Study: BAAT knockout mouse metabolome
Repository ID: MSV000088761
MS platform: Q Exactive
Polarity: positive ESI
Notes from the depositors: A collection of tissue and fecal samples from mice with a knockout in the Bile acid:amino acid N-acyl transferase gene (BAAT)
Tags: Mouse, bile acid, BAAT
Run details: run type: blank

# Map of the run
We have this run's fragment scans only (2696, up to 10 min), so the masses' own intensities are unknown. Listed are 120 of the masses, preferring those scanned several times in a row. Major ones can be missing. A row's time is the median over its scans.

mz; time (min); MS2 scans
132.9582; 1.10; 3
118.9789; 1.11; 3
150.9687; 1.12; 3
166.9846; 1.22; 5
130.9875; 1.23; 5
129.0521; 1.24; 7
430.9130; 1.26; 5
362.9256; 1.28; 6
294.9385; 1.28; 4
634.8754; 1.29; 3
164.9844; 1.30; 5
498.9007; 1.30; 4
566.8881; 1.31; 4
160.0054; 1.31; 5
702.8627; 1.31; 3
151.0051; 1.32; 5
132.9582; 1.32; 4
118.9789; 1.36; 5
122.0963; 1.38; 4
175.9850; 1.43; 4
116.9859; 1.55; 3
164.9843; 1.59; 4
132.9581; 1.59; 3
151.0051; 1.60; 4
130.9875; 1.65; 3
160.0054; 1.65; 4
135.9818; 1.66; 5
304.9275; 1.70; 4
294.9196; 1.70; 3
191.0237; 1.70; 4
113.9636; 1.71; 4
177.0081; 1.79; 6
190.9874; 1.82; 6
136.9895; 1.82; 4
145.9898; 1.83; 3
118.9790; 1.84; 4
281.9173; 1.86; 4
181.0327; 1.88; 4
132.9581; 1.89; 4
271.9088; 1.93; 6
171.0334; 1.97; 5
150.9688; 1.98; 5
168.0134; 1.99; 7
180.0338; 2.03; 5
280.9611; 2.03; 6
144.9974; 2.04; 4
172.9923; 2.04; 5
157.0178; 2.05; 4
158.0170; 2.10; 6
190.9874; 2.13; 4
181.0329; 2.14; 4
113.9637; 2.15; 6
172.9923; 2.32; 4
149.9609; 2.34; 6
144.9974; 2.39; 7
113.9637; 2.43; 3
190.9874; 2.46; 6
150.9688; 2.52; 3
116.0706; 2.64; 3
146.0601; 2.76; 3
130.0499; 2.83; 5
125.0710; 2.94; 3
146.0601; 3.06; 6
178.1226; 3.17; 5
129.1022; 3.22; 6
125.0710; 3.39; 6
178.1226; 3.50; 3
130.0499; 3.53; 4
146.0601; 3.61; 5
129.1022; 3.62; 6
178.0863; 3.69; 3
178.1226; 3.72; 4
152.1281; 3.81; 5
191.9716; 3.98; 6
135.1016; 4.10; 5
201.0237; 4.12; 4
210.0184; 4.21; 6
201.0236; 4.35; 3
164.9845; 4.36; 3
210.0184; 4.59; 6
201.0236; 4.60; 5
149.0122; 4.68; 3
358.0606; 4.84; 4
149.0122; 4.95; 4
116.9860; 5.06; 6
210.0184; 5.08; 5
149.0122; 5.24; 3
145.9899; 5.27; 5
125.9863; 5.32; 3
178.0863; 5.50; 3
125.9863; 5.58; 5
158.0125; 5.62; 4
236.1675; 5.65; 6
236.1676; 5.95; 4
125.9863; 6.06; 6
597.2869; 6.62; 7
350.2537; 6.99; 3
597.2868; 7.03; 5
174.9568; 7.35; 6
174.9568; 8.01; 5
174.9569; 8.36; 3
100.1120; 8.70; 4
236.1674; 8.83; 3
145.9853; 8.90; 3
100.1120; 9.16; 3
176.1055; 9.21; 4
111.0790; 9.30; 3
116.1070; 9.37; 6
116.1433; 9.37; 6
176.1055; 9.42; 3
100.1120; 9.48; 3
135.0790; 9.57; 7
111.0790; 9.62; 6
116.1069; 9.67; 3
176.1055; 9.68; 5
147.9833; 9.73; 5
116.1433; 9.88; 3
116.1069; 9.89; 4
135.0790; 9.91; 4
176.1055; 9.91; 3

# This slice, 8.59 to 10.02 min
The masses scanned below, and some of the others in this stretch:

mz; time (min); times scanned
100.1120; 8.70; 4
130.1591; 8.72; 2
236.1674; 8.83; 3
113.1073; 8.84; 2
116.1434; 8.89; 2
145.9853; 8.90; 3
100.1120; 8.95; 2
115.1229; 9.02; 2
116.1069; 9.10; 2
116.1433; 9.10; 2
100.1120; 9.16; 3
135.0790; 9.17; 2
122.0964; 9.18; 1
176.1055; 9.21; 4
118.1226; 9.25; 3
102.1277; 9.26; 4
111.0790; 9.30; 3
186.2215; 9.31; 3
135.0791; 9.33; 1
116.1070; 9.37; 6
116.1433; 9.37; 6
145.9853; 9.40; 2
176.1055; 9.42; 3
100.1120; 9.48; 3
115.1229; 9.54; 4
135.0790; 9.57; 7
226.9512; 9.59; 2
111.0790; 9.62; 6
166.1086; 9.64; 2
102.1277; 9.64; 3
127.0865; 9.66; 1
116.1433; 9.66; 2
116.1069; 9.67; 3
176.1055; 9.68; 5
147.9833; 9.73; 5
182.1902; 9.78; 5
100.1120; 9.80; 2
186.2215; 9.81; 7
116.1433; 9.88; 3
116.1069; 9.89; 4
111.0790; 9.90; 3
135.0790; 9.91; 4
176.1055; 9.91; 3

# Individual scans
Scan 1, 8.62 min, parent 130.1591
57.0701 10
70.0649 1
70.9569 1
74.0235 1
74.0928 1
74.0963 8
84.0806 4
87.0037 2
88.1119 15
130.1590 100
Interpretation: Ion formula C8H20N+; adduct and structure open. Likely class: Organonitrogen compounds.
Peaks:
- m/z 130.1590 precursor
- m/z 88.1119 C5H14N+ loss of C3H6
- m/z 74.0963 C4H12N+ loss of C4H8
- m/z 57.0701 C4H9+ loss of C4H11N

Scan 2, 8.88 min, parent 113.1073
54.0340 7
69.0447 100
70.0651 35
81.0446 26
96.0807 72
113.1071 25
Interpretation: Ion C6H13N2+, likely [M+H]+ of C6H12N2; structure open.
Peaks:
- m/z 113.1071 precursor
- m/z 96.0807 C6H10N+ loss of NH3
- m/z 70.0651 C4H8N+ loss of C2H5N
- m/z 69.0447 C3H5N2+ loss of C3H8
- m/z 54.0340 C3H4N+ loss of C3H9N
Chance of each structure for C6H12N2 [M+H]+:
- 2,4,5-trimethyl-2,3-dihydro-1H-imidazole, CC1=C(C)NC(C)N1: 6%
- 5,6-dimethyl-1,2,3,6-tetrahydropyrazine, CC1=NCCNC1C: 6%
- not listed: 88%

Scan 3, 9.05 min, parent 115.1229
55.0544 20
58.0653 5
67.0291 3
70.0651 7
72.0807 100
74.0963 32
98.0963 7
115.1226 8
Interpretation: Ion formula C6H15N2+; adduct and structure open.
Peaks:
- m/z 115.1226 precursor
- m/z 98.0963 C6H12N+ loss of NH3
- m/z 74.0963 C4H12N+ loss of C2H3N
- m/z 72.0807 C4H10N+ loss of C2H5N
- m/z 70.0651 C4H8N+ loss of C2H7N
- m/z 58.0653 C3H8N+ loss of C3H7N
- m/z 55.0544 C4H7+ loss of C2H8N2

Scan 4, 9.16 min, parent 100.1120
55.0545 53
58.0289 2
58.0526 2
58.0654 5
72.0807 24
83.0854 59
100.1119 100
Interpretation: Ion formula C6H14N+; adduct and structure open. Likely class: Organonitrogen compounds. Possibly formed in the source.
Peaks:
- m/z 100.1119 precursor
- m/z 83.0854 C6H11+ loss of NH3
- m/z 72.0807 C4H10N+ loss of C2H4
- m/z 58.0654 C3H8N+ loss of C3H6
- m/z 55.0545 C4H7+ loss of C2H7N

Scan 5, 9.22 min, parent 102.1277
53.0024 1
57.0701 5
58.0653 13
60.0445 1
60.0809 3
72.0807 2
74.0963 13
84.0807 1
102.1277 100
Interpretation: Ion formula C6H16N+; adduct and structure open. Likely class: Organonitrogen compounds.
Peaks:
- m/z 102.1277 precursor
- m/z 74.0963 C4H12N+ loss of C2H4
- m/z 72.0807 C4H10N+ loss of C2H6
- m/z 60.0809 C3H10N+ loss of C3H6
- m/z 58.0653 C3H8N+ loss of C3H8
- m/z 57.0701 C4H9+ loss of C2H7N

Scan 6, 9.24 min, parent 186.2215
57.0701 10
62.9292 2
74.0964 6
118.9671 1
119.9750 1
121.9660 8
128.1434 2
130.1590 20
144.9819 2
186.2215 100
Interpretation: Ion formula C12H28N+; adduct and structure open. Likely class: Organonitrogen compounds.
Peaks:
- m/z 186.2215 precursor
- m/z 130.1590 C8H20N+ loss of C4H8
- m/z 128.1434 C8H18N+ loss of C4H10
- m/z 74.0964 C4H12N+
- m/z 57.0701 C4H9+

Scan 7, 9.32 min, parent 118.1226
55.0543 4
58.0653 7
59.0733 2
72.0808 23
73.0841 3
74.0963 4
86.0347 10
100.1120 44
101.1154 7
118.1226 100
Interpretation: Ion C6H16NO+, likely [M+H]+ of C6H15NO; structure open.
Peaks:
- m/z 118.1226 precursor
- m/z 100.1120 C6H14N+ loss of H2O
- m/z 74.0963 C4H12N+ loss of C2H4O
- m/z 72.0808 C4H10N+ loss of C2H6O
- m/z 58.0653 C3H8N+ loss of C3H8O
- m/z 55.0543 C4H7+
Chance of each structure for C6H15NO [M+H]+:
- N,N-Diethylethanolamine, CCN(CC)CCO: 37%
- 3-(ethylamino)butan-2-ol, CCNC(C)C(C)O: 7%
- not listed: 56%

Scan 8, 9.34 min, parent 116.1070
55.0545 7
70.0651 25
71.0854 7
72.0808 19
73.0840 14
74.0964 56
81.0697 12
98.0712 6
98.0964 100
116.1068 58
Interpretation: Ion formula C6H14NO+; adduct and structure open. Likely class: Organooxygen compounds.
Peaks:
- m/z 116.1068 precursor
- m/z 98.0964 C6H12N+ loss of H2O
- m/z 81.0697 C6H9+ loss of H2O + NH3
- m/z 74.0964 C4H12N+ loss of C2H2O
- m/z 72.0808 C4H10N+ loss of C2H4O
- m/z 71.0854 C5H11+ loss of CH3NO
- m/z 70.0651 C4H8N+ loss of C2H6O
- m/z 55.0545 C4H7+ loss of C2H7NO

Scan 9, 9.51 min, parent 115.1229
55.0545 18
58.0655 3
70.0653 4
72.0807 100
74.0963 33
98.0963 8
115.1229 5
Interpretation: Ion formula C6H15N2+; adduct and structure open.
Peaks:
- m/z 115.1229 precursor
- m/z 98.0963 C6H12N+ loss of NH3
- m/z 74.0963 C4H12N+ loss of C2H3N
- m/z 72.0807 C4H10N+ loss of C2H5N
- m/z 55.0545 C4H7+ loss of C2H8N2

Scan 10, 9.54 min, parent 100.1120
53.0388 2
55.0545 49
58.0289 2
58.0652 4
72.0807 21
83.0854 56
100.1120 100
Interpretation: Ion formula C6H14N+; adduct and structure open. Likely class: Organonitrogen compounds. Possibly formed in the source.
Peaks:
- m/z 100.1120 precursor
- m/z 83.0854 C6H11+ loss of NH3
- m/z 72.0807 C4H10N+ loss of C2H4
- m/z 58.0652 C3H8N+ loss of C3H6
- m/z 55.0545 C4H7+ loss of C2H7N

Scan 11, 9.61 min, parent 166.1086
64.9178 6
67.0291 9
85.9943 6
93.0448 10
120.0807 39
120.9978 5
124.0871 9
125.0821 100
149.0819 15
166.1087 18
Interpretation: Ion formula C7H12N5+; adduct and structure open.
Peaks:
- m/z 166.1087 precursor
- m/z 149.0819 C7H9N4+ loss of NH3
- m/z 125.0821 C5H9N4+ loss of C2H3N
- m/z 124.0871 C6H10N3+ loss of CH2N2
- m/z 93.0448 C5H5N2+ loss of C2H7N3
- m/z 67.0291 C3H3N2+ loss of C4H9N3

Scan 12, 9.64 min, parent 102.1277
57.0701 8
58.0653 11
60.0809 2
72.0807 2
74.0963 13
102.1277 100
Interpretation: Ion formula C6H16N+; adduct and structure open. Likely class: Organonitrogen compounds.
Peaks:
- m/z 102.1277 precursor
- m/z 74.0963 C4H12N+ loss of C2H4
- m/z 72.0807 C4H10N+ loss of C2H6
- m/z 60.0809 C3H10N+ loss of C3H6
- m/z 58.0653 C3H8N+ loss of C3H8
- m/z 57.0701 C4H9+ loss of C2H7N

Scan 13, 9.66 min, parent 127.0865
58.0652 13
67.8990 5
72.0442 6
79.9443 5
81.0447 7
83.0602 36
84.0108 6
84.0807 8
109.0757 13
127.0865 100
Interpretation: Ion C6H11N2O+, likely [M+H]+ of C6H10N2O; structure open.
Peaks:
- m/z 127.0865 precursor
- m/z 109.0757 C6H9N2+ loss of H2O
- m/z 84.0807 C5H10N+ loss of HNCO
- m/z 83.0602 C4H7N2+ loss of C2H4O
- m/z 81.0447 C4H5N2+ loss of C2H6O
- m/z 72.0442 C3H6NO+ loss of C3H5N
- m/z 58.0652 C3H8N+ loss of C3H3NO
Chance of each structure:
- 2-(3-methylimidazol-3-ium-1-yl)ethanol, C[n+]1ccn(CCO)c1 as [M]+: 13%
- 3-imidazol-1-ylpropan-1-ol, OCCCn1ccnc1 as [M+H]+: 6%
- not listed: 81%

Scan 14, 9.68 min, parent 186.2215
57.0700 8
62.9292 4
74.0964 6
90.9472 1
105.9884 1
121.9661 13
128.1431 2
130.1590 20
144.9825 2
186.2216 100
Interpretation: Ion formula C12H28N+; adduct and structure open. Likely class: Organonitrogen compounds.
Peaks:
- m/z 186.2216 precursor
- m/z 130.1590 C8H20N+ loss of C4H8
- m/z 128.1431 C8H18N+ loss of C4H10
- m/z 74.0964 C4H12N+
- m/z 57.0700 C4H9+

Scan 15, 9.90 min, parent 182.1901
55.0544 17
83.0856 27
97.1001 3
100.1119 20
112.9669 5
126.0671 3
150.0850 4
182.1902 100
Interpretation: Ion formula C12H24N+; adduct and structure open. Likely class: Organonitrogen compounds.
Peaks:
- m/z 182.1902 precursor
- m/z 100.1119 C6H14N+ loss of C6H10
- m/z 97.1001 C7H13+ loss of C5H11N
- m/z 83.0856 C6H11+ loss of C6H13N
- m/z 55.0544 C4H7+

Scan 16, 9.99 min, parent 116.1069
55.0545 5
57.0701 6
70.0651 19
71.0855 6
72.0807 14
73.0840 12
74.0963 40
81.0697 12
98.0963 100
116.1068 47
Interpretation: Ion formula C6H14NO+; adduct and structure open. Likely class: Organooxygen compounds.
Peaks:
- m/z 116.1068 precursor
- m/z 98.0963 C6H12N+ loss of H2O
- m/z 81.0697 C6H9+ loss of H2O + NH3
- m/z 74.0963 C4H12N+ loss of C2H2O
- m/z 72.0807 C4H10N+ loss of C2H4O
- m/z 71.0855 C5H11+ loss of CH3NO
- m/z 70.0651 C4H8N+ loss of C2H6O
- m/z 57.0701 C4H9+ loss of C2H5NO
- m/z 55.0545 C4H7+ loss of C2H7NO

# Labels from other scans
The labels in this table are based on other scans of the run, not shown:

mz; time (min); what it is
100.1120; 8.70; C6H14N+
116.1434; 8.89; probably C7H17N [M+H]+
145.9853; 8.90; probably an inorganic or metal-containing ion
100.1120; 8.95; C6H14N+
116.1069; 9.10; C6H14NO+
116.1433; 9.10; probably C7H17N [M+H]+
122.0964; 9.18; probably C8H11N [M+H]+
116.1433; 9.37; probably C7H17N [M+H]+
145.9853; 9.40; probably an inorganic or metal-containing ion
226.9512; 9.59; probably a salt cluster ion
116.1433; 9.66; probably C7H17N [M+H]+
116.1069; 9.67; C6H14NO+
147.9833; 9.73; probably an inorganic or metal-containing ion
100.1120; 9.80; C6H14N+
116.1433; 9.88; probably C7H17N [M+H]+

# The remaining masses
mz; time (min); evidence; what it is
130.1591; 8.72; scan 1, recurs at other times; C8H20N+ (perhaps background, or a peak's tail)
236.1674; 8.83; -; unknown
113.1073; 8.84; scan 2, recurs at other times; probably C6H12N2 [M+H]+ (perhaps background, or a peak's tail)
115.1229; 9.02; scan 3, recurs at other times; C6H15N2+ (perhaps background, or a peak's tail)
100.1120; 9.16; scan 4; C6H14N+
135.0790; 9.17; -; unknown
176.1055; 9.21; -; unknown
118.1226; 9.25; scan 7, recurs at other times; probably C6H15NO [M+H]+ (perhaps background, or a peak's tail)
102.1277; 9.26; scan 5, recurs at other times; C6H16N+ (perhaps background, or a peak's tail)
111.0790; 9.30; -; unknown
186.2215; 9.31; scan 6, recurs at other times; C12H28N+ (perhaps background, or a peak's tail)
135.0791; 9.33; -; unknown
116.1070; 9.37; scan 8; C6H14NO+
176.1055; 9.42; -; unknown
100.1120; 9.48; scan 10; C6H14N+
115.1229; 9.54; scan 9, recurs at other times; C6H15N2+ (perhaps background, or a peak's tail)
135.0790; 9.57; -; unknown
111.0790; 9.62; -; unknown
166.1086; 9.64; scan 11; C7H12N5+
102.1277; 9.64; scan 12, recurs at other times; C6H16N+ (perhaps background, or a peak's tail)
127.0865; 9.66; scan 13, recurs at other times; probably C6H10N2O [M+H]+ (perhaps background, or a peak's tail)
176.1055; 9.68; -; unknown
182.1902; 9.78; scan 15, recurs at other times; C12H24N+ (perhaps background, or a peak's tail)
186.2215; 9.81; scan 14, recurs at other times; C12H28N+ (perhaps background, or a peak's tail)
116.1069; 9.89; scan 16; C6H14NO+
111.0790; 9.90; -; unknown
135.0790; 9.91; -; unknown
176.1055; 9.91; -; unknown